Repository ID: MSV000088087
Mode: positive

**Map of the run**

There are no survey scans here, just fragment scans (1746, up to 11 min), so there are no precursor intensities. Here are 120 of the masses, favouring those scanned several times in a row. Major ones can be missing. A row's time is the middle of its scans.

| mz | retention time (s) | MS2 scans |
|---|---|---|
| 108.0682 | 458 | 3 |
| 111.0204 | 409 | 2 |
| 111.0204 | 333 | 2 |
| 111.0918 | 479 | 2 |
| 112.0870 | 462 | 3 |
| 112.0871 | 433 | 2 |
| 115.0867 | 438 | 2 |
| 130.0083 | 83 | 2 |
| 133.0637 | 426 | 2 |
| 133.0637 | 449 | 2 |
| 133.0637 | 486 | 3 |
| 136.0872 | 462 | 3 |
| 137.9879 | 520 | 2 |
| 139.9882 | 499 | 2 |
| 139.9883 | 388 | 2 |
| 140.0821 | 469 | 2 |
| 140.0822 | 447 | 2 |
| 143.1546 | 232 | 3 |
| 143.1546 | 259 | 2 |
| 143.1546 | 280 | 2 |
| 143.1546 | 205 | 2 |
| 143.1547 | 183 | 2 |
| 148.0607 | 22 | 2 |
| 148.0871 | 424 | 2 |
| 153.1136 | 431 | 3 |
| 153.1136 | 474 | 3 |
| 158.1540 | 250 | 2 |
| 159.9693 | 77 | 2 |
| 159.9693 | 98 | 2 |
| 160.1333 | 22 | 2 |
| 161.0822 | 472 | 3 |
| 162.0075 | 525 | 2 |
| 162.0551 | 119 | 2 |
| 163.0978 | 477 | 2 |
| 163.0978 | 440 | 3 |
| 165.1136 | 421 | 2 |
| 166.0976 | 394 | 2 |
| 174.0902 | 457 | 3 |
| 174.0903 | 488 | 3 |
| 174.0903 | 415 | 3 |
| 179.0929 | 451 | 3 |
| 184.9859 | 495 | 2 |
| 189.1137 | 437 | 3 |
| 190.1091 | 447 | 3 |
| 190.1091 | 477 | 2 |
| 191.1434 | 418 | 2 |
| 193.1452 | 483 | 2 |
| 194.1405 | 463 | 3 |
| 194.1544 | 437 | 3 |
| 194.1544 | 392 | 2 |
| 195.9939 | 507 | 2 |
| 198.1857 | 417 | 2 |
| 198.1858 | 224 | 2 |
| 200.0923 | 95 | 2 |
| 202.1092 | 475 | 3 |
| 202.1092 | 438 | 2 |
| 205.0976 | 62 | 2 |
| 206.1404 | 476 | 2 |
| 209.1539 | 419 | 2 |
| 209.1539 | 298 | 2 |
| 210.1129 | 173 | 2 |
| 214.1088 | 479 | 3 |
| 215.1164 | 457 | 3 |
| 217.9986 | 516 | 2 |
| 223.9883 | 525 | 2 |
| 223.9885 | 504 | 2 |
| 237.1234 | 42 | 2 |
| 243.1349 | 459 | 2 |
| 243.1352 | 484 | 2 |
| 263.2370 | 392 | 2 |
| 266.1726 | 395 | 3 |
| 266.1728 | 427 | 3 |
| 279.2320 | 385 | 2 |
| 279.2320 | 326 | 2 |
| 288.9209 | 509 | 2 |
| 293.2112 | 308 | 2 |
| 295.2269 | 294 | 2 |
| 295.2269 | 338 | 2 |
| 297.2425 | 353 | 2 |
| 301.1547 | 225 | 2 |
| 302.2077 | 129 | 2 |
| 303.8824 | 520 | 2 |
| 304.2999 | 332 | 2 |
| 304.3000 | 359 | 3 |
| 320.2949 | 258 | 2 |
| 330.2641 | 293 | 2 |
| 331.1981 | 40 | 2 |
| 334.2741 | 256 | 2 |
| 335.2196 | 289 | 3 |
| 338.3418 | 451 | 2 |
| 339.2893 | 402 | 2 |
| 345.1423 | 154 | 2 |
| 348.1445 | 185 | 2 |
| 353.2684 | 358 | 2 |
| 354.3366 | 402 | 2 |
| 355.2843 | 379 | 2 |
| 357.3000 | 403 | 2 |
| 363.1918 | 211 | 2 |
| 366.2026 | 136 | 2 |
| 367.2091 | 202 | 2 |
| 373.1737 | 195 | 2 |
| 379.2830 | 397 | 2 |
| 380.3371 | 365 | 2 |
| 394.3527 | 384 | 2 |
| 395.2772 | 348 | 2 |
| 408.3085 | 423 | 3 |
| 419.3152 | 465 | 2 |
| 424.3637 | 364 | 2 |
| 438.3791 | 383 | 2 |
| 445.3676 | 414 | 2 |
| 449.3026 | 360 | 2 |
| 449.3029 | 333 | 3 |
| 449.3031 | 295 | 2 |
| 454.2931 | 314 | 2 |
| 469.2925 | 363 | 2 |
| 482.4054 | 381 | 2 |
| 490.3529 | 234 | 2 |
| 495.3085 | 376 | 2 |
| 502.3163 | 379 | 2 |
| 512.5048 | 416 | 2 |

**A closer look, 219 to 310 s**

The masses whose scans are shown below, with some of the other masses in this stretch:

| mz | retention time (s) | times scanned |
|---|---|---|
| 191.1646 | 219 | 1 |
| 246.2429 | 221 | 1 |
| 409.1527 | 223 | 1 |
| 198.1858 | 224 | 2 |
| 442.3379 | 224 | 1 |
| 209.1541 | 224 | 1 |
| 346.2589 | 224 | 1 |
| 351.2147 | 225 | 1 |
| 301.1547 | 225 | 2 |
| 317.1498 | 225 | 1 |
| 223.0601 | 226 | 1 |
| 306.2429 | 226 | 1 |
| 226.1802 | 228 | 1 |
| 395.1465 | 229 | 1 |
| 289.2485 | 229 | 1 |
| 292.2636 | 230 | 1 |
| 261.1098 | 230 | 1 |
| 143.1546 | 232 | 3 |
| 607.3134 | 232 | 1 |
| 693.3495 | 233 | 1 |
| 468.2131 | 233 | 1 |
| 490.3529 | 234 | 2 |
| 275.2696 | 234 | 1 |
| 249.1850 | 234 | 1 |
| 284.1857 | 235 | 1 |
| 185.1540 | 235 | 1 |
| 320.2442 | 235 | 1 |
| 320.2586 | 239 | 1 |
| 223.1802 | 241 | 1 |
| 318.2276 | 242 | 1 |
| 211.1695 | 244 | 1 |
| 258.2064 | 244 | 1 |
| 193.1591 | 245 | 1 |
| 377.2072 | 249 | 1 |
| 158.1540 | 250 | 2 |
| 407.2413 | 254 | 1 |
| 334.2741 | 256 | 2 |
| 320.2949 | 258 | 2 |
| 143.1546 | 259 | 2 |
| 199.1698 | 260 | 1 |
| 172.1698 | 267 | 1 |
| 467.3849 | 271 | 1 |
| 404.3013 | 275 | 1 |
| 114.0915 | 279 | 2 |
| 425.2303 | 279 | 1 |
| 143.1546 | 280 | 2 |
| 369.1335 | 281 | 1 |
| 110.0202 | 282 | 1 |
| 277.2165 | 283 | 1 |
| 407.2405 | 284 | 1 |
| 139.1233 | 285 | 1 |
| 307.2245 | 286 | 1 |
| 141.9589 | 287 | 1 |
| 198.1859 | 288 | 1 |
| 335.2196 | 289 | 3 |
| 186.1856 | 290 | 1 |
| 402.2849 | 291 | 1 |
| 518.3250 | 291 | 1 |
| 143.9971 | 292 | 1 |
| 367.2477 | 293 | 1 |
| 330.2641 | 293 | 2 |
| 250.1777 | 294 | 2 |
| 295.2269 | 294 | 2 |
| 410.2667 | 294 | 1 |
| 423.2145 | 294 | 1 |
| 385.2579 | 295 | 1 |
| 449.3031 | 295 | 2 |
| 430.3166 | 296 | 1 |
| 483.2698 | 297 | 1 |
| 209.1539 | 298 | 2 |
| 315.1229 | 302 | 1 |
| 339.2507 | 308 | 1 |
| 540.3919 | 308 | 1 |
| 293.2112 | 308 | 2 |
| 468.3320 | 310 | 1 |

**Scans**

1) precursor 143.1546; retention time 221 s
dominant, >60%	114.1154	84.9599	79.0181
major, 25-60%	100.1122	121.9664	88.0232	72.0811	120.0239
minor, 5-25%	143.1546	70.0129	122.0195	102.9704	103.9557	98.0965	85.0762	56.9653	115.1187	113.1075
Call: Ion C8H19N2+, likely [M+H]+ of C8H18N2; structure open. Much of the strong signal is not assigned to this ion.

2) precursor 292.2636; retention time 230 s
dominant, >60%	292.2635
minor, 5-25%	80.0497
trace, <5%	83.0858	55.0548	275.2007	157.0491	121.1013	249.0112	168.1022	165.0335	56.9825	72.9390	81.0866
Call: Ion formula C19H34NO+; adduct and structure open.
Peaks: 55.0548 C4H7+ | 80.0497 C5H6N+ | 83.0858 C6H11+ | 121.1013 C9H13+ (C10H21NO lost) | 292.2635 C19H34NO+ precursor

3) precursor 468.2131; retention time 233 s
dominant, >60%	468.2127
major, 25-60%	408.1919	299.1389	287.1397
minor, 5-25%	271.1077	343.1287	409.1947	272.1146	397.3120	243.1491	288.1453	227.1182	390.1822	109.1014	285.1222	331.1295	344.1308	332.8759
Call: Ion C25H30N3O6+, likely [M+H]+ of C25H29N3O6; structure open.
Chance of each structure for C25H29N3O6 [M+H]+: 0.10 CCC1=C(C)C(=Cc2[nH]c(C=C3NC(=O)C(C)=C3CCC(=O)O)c(CCC(=O)O)c2C)NC1=O (in silico) | 0.03 CCC1=C(C)C(=O)NC1=Cc1[nH]c(C=C2NC(=O)C(C)=C2CCC(=O)O)c(CCC(=O)O)c1C (in silico) | 0.87 not listed
Peaks: 109.1014 C8H13+ | 227.1182 C14H15N2O+ | 243.1491 C15H19N2O+ | 271.1077 C15H15N2O3+ (C10H15NO3 lost) | 287.1397 C16H19N2O3+ (C9H11NO3 lost) | 299.1389 C17H19N2O3+ (C8H11NO3 lost) | 331.1295 C17H19N2O5+ (C8H11NO lost) | 343.1287 C18H19N2O5+ (C7H11NO lost) | 390.1822 C23H24N3O3+ (C2H6O3 lost) | 408.1919 C23H26N3O4+ (C2H4O2 lost) | 468.2127 C25H30N3O6+ precursor

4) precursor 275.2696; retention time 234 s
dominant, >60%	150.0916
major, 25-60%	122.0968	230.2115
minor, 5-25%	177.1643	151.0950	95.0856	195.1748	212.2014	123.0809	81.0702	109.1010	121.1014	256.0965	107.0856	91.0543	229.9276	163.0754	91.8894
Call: Ranked ion formulas (unconfirmed): C15H35N2O2+, score 0.24. Losses from the precursor: C2H7N to 230.2115.

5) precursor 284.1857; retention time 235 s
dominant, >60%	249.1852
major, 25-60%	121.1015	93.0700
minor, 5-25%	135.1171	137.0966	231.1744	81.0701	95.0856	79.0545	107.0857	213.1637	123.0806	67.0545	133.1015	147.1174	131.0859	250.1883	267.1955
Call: Ion C15H26NO4+, likely [M+NH4]+ of C15H22O4; structure open.
Peaks: 67.0545 C5H7+ | 79.0545 C6H7+ | 81.0701 C6H9+ | 93.0700 C7H9+ (C8H17NO4 lost) | 95.0856 C7H11+ (C8H15NO4 lost) | 107.0857 C8H11+ (C7H15NO4 lost) | 121.1015 C9H13+ (C6H13NO4 lost) | 123.0806 C8H11O+ (C7H15NO3 lost) | 131.0859 C10H11+ | 133.1015 C10H13+ (C5H13NO4 lost) | 135.1171 C10H15+ (C5H11NO4 lost) | 137.0966 C9H13O+ (C6H13NO3 lost) | 147.1174 C11H15+ (C4H11NO4 lost)

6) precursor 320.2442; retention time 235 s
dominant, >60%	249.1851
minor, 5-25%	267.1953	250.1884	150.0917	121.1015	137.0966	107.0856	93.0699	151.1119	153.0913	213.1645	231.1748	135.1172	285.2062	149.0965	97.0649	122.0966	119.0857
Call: Ion C16H34NO5+, likely [M+NH4]+ of C16H30O5; structure open.
Peaks: 93.0699 C7H9+ | 97.0649 C6H9O+ | 107.0856 C8H11+ | 119.0857 C9H11+ | 121.1015 C9H13+ | 135.1172 C10H15+ | 137.0966 C9H13O+ | 149.0965 C10H13O+ | 150.0917 C9H12NO+ | 151.1119 C10H15O+ | 153.0913 C9H13O2+ | 231.1748 C16H23O+ | 249.1851 C16H25O2+ | 267.1953 C16H27O3+ (2 H2O + NH3 lost) | 285.2062 C16H29O4+ (H2O + NH3 lost)

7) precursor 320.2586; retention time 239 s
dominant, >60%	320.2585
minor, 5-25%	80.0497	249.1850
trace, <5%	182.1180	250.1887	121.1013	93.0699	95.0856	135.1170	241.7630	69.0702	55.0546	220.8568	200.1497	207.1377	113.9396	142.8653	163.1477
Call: Ion formula C20H34NO2+; adduct and structure open.
Chance of each structure for C20H34NO2 [M]+: 0.38 15-pyridin-1-ium-1-ylpentadecanoic acid, O=C(O)CCCCCCCCCCCCCC[n+]1ccccc1 | 0.62 not listed
Peaks: 55.0546 C4H7+ | 69.0702 C5H9+ | 80.0497 C5H6N+ | 93.0699 C7H9+ | 95.0856 C7H11+ | 121.1013 C9H13+ (C11H21NO2 lost) | 135.1170 C10H15+ (C10H19NO2 lost) | 182.1180 C10H16NO2+ (C10H18 lost) | 249.1850 C16H25O2+ (C4H9N lost) | 320.2585 C20H34NO2+ precursor

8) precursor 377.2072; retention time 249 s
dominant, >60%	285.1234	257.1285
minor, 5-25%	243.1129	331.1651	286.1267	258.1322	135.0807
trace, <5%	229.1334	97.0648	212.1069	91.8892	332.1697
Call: Ranked ion formulas (unconfirmed): C20H29N2O5+, score 0.12. Losses from the precursor: C2H6O to 331.1651. Low-mass fragments fit 135.0807 C9H11O+.

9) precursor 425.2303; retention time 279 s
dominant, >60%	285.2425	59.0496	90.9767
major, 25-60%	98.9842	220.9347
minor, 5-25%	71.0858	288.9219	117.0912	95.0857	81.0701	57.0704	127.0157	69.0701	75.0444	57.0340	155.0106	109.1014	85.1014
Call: Ion C21H38KO6+, likely [M+K]+ of C21H38O6; structure open. Another ion of the same compound would help confirm this.
Peaks: 57.0340 C3H5O+ | 57.0704 C4H9+ | 59.0496 C3H7O+ | 69.0701 C5H9+ | 71.0858 C5H11+ | 75.0444 C3H7O2+ | 81.0701 C6H9+ | 85.1014 C6H13+ | 95.0857 C7H11+ | 98.9842 C2H4KO2+ | 109.1014 C8H13+ | 117.0912 C6H13O2+ | 127.0157 C4H8KO2+ | 155.0106 C5H8KO3+ | 285.2425 C17H33O3+ (C4H5KO3 lost)

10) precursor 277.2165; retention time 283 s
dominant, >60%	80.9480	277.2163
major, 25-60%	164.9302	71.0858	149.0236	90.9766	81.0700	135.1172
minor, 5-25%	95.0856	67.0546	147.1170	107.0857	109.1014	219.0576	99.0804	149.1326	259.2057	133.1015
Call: Ion formula C18H29O2+; adduct and structure open.
Peaks: 67.0546 C5H7+ | 71.0858 C5H11+ | 81.0700 C6H9+ (C12H20O2 lost) | 95.0856 C7H11+ (C11H18O2 lost) | 99.0804 C6H11O+ (C12H18O lost) | 107.0857 C8H11+ (C10H18O2 lost) | 109.1014 C8H13+ (C10H16O2 lost) | 133.1015 C10H13+ (C8H16O2 lost) | 135.1172 C10H15+ (C8H14O2 lost) | 147.1170 C11H15+ (C7H14O2 lost) | 149.1326 C11H17+ (C7H12O2 lost) | 259.2057 C18H27O+ (H2O lost) | 277.2163 C18H29O2+ precursor

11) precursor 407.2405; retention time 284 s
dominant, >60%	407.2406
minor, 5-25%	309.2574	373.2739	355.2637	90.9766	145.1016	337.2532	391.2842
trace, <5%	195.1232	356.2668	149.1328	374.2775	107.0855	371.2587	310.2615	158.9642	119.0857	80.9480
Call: Low-mass fragments fit 149.1328 C11H17+, 145.1016 C11H13+, 119.0857 C9H11+, 107.0855 C8H11+.

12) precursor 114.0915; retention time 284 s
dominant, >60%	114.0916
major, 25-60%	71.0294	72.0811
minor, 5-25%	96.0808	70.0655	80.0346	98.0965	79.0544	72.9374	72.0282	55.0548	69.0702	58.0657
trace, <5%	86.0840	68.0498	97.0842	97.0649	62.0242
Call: Ion C6H12NO+, likely [M+H]+ of C6H11NO; structure open.
Peaks: 55.0548 C4H7+ (C2H5NO lost) | 58.0657 C3H8N+ (C3H4O lost) | 68.0498 C4H6N+ (C2H6O lost) | 69.0702 C5H9+ (CH3NO lost) | 70.0655 C4H8N+ (C2H4O lost) | 72.0811 C4H10N+ (C2H2O lost) | 79.0544 C6H7+ (H2O + NH3 lost) | 96.0808 C6H10N+ (H2O lost) | 97.0649 C6H9O+ (NH3 lost) | 114.0916 C6H12NO+ precursor

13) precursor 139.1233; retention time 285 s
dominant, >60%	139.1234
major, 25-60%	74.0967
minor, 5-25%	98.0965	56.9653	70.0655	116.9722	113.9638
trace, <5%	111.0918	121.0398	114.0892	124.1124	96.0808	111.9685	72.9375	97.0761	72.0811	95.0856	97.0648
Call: Best ion formula, uncertain: C8H15N2+. This scan alone may not settle the call.
Peaks: 70.0655 C4H8N+ (C4H7N lost) | 72.0811 C4H10N+ (C4H5N lost) | 74.0967 C4H12N+ (C4H3N lost) | 95.0856 C7H11+ (CH4N2 lost) | 96.0808 C6H10N+ (C2H5N lost) | 97.0761 C5H9N2+ (C3H6 lost) | 98.0965 C6H12N+ (C2H3N lost) | 111.0918 C6H11N2+ (C2H4 lost) | 139.1234 C8H15N2+ precursor

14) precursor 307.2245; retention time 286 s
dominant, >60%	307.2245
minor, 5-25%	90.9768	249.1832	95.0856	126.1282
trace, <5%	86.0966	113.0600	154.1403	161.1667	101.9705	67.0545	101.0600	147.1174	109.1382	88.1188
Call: Losses from the precursor: C6H10O4 to 161.1667. Low-mass fragments fit 126.1282 C8H16N+, 113.0600 C6H9O2+, 101.0600 C5H9O2+, 95.0856 C7H11+, 86.0966 C5H12N+, 67.0545 C5H7+.

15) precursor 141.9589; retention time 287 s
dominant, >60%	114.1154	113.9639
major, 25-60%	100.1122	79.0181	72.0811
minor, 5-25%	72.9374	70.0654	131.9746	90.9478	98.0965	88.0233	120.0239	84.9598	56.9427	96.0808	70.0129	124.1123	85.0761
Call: Probably not a sample metabolite as such: iron adduct ion, FeC3H4NO2+. This scan alone may not settle the call.

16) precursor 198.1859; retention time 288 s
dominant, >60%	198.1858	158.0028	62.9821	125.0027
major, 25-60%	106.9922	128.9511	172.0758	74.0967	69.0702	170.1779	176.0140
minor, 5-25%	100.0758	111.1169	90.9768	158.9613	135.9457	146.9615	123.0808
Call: Best ion formula, uncertain: C12H24NO+. This scan alone may not settle the call. Much of the strong signal is not assigned to this ion.

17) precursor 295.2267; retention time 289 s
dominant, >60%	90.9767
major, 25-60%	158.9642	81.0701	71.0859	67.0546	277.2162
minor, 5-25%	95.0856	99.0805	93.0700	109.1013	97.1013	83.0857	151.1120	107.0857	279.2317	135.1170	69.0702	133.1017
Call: Ion C18H31O3+, likely [M+H]+ of C18H30O3; structure open.
Peaks: 67.0546 C5H7+ | 69.0702 C5H9+ | 71.0859 C5H11+ | 81.0701 C6H9+ | 83.0857 C6H11+ | 93.0700 C7H9+ | 95.0856 C7H11+ | 97.1013 C7H13+ (C11H18O3 lost) | 99.0805 C6H11O+ (C12H20O2 lost) | 107.0857 C8H11+ (C10H20O3 lost) | 109.1013 C8H13+ (C10H18O3 lost) | 133.1017 C10H13+ (C8H18O3 lost) | 135.1170 C10H15+ (C8H16O3 lost) | 151.1120 C10H15O+ (C8H16O2 lost) | 277.2162 C18H29O2+ (H2O lost)

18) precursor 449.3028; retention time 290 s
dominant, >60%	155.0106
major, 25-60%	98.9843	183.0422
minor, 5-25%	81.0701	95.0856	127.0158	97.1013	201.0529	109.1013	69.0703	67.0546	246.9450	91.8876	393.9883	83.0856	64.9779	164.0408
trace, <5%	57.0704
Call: A weak lead: LPA O-20:2, C23H45O6P, [M+H]+.
Peaks: 57.0704 C4H9+ | 67.0546 C5H7+ | 69.0703 C5H9+ | 81.0701 C6H9+ | 83.0856 C6H11+ | 95.0856 C7H11+ | 97.1013 C7H13+ | 98.9843 H4O4P+ | 109.1013 C8H13+ | 127.0158 C2H8O4P+ | 155.0106 C3H8O5P+ | 183.0422 C5H12O5P+ | 201.0529 C5H14O6P+

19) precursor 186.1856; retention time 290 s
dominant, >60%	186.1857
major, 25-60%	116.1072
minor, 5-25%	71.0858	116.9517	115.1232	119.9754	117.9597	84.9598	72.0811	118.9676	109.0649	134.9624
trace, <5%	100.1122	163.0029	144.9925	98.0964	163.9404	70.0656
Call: Ion C11H24NO+, likely [M+H]+ of C11H23NO; structure open.
Peaks: 70.0656 C4H8N+ (C7H16O lost) | 71.0858 C5H11+ (C6H13NO lost) | 72.0811 C4H10N+ (C7H14O lost) | 98.0964 C6H12N+ (C5H12O lost) | 100.1122 C6H14N+ (C5H10O lost) | 116.1072 C6H14NO+ (C5H10 lost) | 186.1857 C11H24NO+ precursor

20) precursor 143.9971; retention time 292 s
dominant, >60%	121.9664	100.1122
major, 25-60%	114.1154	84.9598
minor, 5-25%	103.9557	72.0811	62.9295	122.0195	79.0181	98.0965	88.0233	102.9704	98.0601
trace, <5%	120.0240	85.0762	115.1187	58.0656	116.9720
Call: Low-mass fragments fit 79.0181 C5H3O+.

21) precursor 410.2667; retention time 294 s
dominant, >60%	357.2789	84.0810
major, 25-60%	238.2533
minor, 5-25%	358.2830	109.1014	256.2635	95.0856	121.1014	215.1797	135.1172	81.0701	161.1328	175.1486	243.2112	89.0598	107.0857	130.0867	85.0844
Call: Best ion formula, uncertain: C19H41NO6P+. This scan alone may not settle the call.
Peaks: 81.0701 C6H9+ | 84.0810 C5H10N+ | 89.0598 C4H9O2+ | 95.0856 C7H11+ | 107.0857 C8H11+ | 109.1014 C8H13+ | 121.1014 C9H13+ | 130.0867 C6H12NO2+ | 135.1172 C10H15+ | 161.1328 C12H17+ | 175.1486 C13H19+ | 215.1797 C16H23+ | 238.2533 C16H32N+ (C3H9O6P lost) | 243.2112 C18H27+ | 256.2635 C16H34NO+ (C3H7O5P lost)

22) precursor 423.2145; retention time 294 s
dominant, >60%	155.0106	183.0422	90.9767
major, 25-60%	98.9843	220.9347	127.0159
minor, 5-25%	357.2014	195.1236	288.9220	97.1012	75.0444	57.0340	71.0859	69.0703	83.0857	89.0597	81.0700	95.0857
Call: A weak lead: MG 18:3;O2, C21H36O6, [M+K]+. Another ion of the same compound would help confirm this.
Peaks: 57.0340 C3H5O+ | 69.0703 C5H9+ | 71.0859 C5H11+ | 75.0444 C3H7O2+ | 81.0700 C6H9+ | 83.0857 C6H11+ | 95.0857 C7H11+ | 97.1012 C7H13+ | 98.9843 C2H4KO2+ | 127.0159 C4H8KO2+ | 155.0106 C5H8KO3+ | 183.0422 C7H12KO3+ | 195.1236 C8H19O5+

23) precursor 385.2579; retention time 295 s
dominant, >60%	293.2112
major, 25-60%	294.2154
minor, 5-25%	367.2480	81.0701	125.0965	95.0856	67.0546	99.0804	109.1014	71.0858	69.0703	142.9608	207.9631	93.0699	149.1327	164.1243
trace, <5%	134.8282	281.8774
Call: Elutes with scan 22, and the two masses fit one molecule, C21H36O6, as [M+K]+ there and [M+H]+ here. A weak lead: MG 18:3;O2, C21H36O6, [M+H]+.
Peaks: 67.0546 C5H7+ | 69.0703 C5H9+ | 71.0858 C5H11+ | 81.0701 C6H9+ | 93.0699 C7H9+ | 95.0856 C7H11+ | 99.0804 C6H11O+ | 109.1014 C8H13+ | 125.0965 C8H13O+ | 149.1327 C11H17+ | 293.2112 C18H29O3+ (C3H8O3 lost) | 367.2480 C21H35O5+ (H2O lost)

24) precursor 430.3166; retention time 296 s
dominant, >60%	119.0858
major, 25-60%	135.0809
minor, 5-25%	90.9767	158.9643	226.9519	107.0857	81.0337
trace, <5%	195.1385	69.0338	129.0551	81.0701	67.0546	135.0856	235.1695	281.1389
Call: Ion formula C23H44NO6+; adduct and structure open. Likely class: Carboxylic acids and derivatives. This scan alone may not settle the call.
Peaks: 69.0338 C4H5O+ | 81.0337 C5H5O+ | 107.0857 C8H11+ | 119.0858 C9H11+ | 135.0809 C9H11O+ | 195.1385 C12H19O2+

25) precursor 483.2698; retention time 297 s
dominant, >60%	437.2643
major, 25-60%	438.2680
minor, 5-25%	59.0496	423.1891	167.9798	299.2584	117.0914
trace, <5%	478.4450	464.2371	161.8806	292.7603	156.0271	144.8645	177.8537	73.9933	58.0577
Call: Losses from the precursor: CH2O2 to 437.2643. Low-mass fragments fit 117.0914 C6H13O2+, 59.0496 C3H7O+.

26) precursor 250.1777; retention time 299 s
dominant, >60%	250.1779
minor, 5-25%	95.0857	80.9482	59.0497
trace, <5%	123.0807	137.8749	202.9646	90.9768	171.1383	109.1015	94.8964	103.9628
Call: Ion formula C13H25NNaO2+; adduct and structure open. Another ion of the same compound would help confirm this.

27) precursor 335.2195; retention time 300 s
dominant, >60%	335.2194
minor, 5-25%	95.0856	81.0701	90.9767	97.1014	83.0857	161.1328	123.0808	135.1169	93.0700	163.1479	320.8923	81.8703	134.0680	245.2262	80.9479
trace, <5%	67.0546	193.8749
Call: Ion C18H32NaO4+, likely [M+Na]+ of C18H32O4; structure open. This scan alone may not settle the call.
Peaks: 67.0546 C5H7+ | 81.0701 C6H9+ | 83.0857 C6H11+ | 93.0700 C7H9+ | 95.0856 C7H11+ | 97.1014 C7H13+ | 123.0808 C8H11O+ | 135.1169 C10H15+ | 161.1328 C12H17+ | 163.1479 C12H19+ (C6H13NaO4 lost) | 335.2194 C18H32NaO4+ precursor

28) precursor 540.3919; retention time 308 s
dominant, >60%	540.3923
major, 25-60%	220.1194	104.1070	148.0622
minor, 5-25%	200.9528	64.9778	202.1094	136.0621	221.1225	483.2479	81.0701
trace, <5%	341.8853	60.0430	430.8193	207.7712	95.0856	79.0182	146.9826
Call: Low-mass fragments fit 148.0622 C6H6N5+, 136.0621 C5H6N5+, 104.1070 C5H14NO+, 95.0856 C7H11+, 81.0701 C6H9+, 79.0182 C5H3O+.

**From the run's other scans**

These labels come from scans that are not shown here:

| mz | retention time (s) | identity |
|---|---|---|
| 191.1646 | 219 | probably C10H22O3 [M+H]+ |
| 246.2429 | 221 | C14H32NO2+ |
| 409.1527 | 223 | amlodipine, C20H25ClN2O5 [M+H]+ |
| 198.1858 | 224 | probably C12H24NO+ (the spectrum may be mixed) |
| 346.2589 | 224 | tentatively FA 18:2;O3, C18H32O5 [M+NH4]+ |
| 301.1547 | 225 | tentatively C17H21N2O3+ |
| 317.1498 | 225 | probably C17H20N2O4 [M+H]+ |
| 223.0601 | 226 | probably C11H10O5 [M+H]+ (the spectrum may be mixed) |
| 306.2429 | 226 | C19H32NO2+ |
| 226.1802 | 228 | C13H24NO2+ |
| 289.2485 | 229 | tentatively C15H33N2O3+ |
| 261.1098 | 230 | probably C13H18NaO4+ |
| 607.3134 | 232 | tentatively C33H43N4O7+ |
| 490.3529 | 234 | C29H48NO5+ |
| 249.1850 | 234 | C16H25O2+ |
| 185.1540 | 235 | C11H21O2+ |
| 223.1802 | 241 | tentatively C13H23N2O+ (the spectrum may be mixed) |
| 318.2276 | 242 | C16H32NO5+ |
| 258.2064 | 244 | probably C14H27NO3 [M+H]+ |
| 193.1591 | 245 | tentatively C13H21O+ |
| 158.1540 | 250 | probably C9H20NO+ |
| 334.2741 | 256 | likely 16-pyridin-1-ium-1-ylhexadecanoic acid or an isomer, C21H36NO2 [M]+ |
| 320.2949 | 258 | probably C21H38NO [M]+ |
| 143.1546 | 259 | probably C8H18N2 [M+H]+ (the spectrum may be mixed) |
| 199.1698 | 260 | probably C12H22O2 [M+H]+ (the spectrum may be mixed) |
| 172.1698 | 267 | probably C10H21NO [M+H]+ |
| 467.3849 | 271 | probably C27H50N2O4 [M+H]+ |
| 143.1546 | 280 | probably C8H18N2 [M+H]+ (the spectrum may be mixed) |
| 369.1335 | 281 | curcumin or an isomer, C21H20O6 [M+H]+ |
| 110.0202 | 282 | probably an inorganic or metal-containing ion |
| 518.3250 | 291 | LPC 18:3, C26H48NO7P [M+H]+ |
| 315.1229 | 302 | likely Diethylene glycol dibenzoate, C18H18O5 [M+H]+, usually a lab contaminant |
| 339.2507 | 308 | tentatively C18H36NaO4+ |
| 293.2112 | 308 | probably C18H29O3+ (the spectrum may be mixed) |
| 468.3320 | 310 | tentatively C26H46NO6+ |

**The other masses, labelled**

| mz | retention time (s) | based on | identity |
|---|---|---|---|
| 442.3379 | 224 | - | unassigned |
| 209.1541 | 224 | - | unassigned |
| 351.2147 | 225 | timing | probably [M+Na]+ of the molecule that gives 346.2589 (tentatively FA 18:2;O3) |
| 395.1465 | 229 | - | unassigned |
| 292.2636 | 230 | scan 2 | C19H34NO+ |
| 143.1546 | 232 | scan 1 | probably C8H18N2 [M+H]+ (the spectrum may be mixed) |
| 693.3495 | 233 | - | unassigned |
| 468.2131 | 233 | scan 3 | probably C25H29N3O6 [M+H]+ |
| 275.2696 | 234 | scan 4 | unassigned |
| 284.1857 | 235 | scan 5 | probably C15H22O4 [M+NH4]+ |
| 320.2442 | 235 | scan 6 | probably C16H30O5 [M+NH4]+ |
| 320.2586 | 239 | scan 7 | C20H34NO2+ |
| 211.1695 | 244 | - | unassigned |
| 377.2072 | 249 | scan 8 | unassigned |
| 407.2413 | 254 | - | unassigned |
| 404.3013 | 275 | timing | probably [M+NH4]+ of the molecule that gives 425.2303 (C21H38O6) |
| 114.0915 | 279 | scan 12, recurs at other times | probably C6H11NO [M+H]+ (perhaps background, or a peak's tail) |
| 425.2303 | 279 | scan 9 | probably C21H38O6 [M+K]+ |
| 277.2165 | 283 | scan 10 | C18H29O2+ |
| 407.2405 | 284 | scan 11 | unassigned |
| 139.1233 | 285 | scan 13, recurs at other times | tentatively C8H15N2+ (perhaps background, or a peak's tail) |
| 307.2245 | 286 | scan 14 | unassigned |
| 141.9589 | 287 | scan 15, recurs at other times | probably an iron adduct ion (perhaps background, or a peak's tail) |
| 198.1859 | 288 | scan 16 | tentatively C12H24NO+ (the spectrum may be mixed) |
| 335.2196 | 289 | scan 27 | probably C18H32O4 [M+Na]+ |
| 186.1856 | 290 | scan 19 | probably C11H23NO [M+H]+ |
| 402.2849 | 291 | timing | probably [M+NH4]+ of the molecule that gives 385.2579 (tentatively MG 18:3;O2) |
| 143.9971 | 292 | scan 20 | unassigned |
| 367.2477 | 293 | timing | probably [M+H-H2O]+ of the molecule that gives 385.2579 (tentatively MG 18:3;O2) |
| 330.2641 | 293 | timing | probably [M+NH4]+ of the molecule that gives 335.2196 (C18H32O4) |
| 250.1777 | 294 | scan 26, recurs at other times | probably C13H25NNaO2+ (perhaps background, or a peak's tail) |
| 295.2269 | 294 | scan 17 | probably C18H30O3 [M+H]+ |
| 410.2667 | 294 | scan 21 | tentatively C19H41NO6P+ |
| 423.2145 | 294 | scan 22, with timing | probably [M+K]+ of the molecule that gives 385.2579 (tentatively MG 18:3;O2) |
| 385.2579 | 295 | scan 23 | tentatively MG 18:3;O2, C21H36O6 [M+H]+ |
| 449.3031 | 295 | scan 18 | tentatively LPA O-20:2, C23H45O6P [M+H]+ |
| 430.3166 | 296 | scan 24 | probably C23H44NO6+ |
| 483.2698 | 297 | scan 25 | unassigned |
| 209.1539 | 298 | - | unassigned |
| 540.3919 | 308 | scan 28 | unassigned |

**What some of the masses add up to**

- At 224 s, 2 masses probably come from one molecule, tentatively FA 18:2;O3 (C18H32O5): 346.2589 [M+NH4]+ and 351.2147 [M+Na]+.
- At 279 s, 2 masses probably come from one molecule, C21H38O6: 425.2303 [M+K]+ and 404.3013 [M+NH4]+.
- At 289 s, 2 masses probably come from one molecule, C18H32O4: 335.2196 [M+Na]+ and 330.2641 [M+NH4]+.
- At 295 s, 4 masses probably come from one molecule, tentatively MG 18:3;O2 (C21H36O6): 385.2579 [M+H]+, 402.2849 [M+NH4]+, 423.2145 [M+K]+ and 367.2477 [M+H-H2O]+.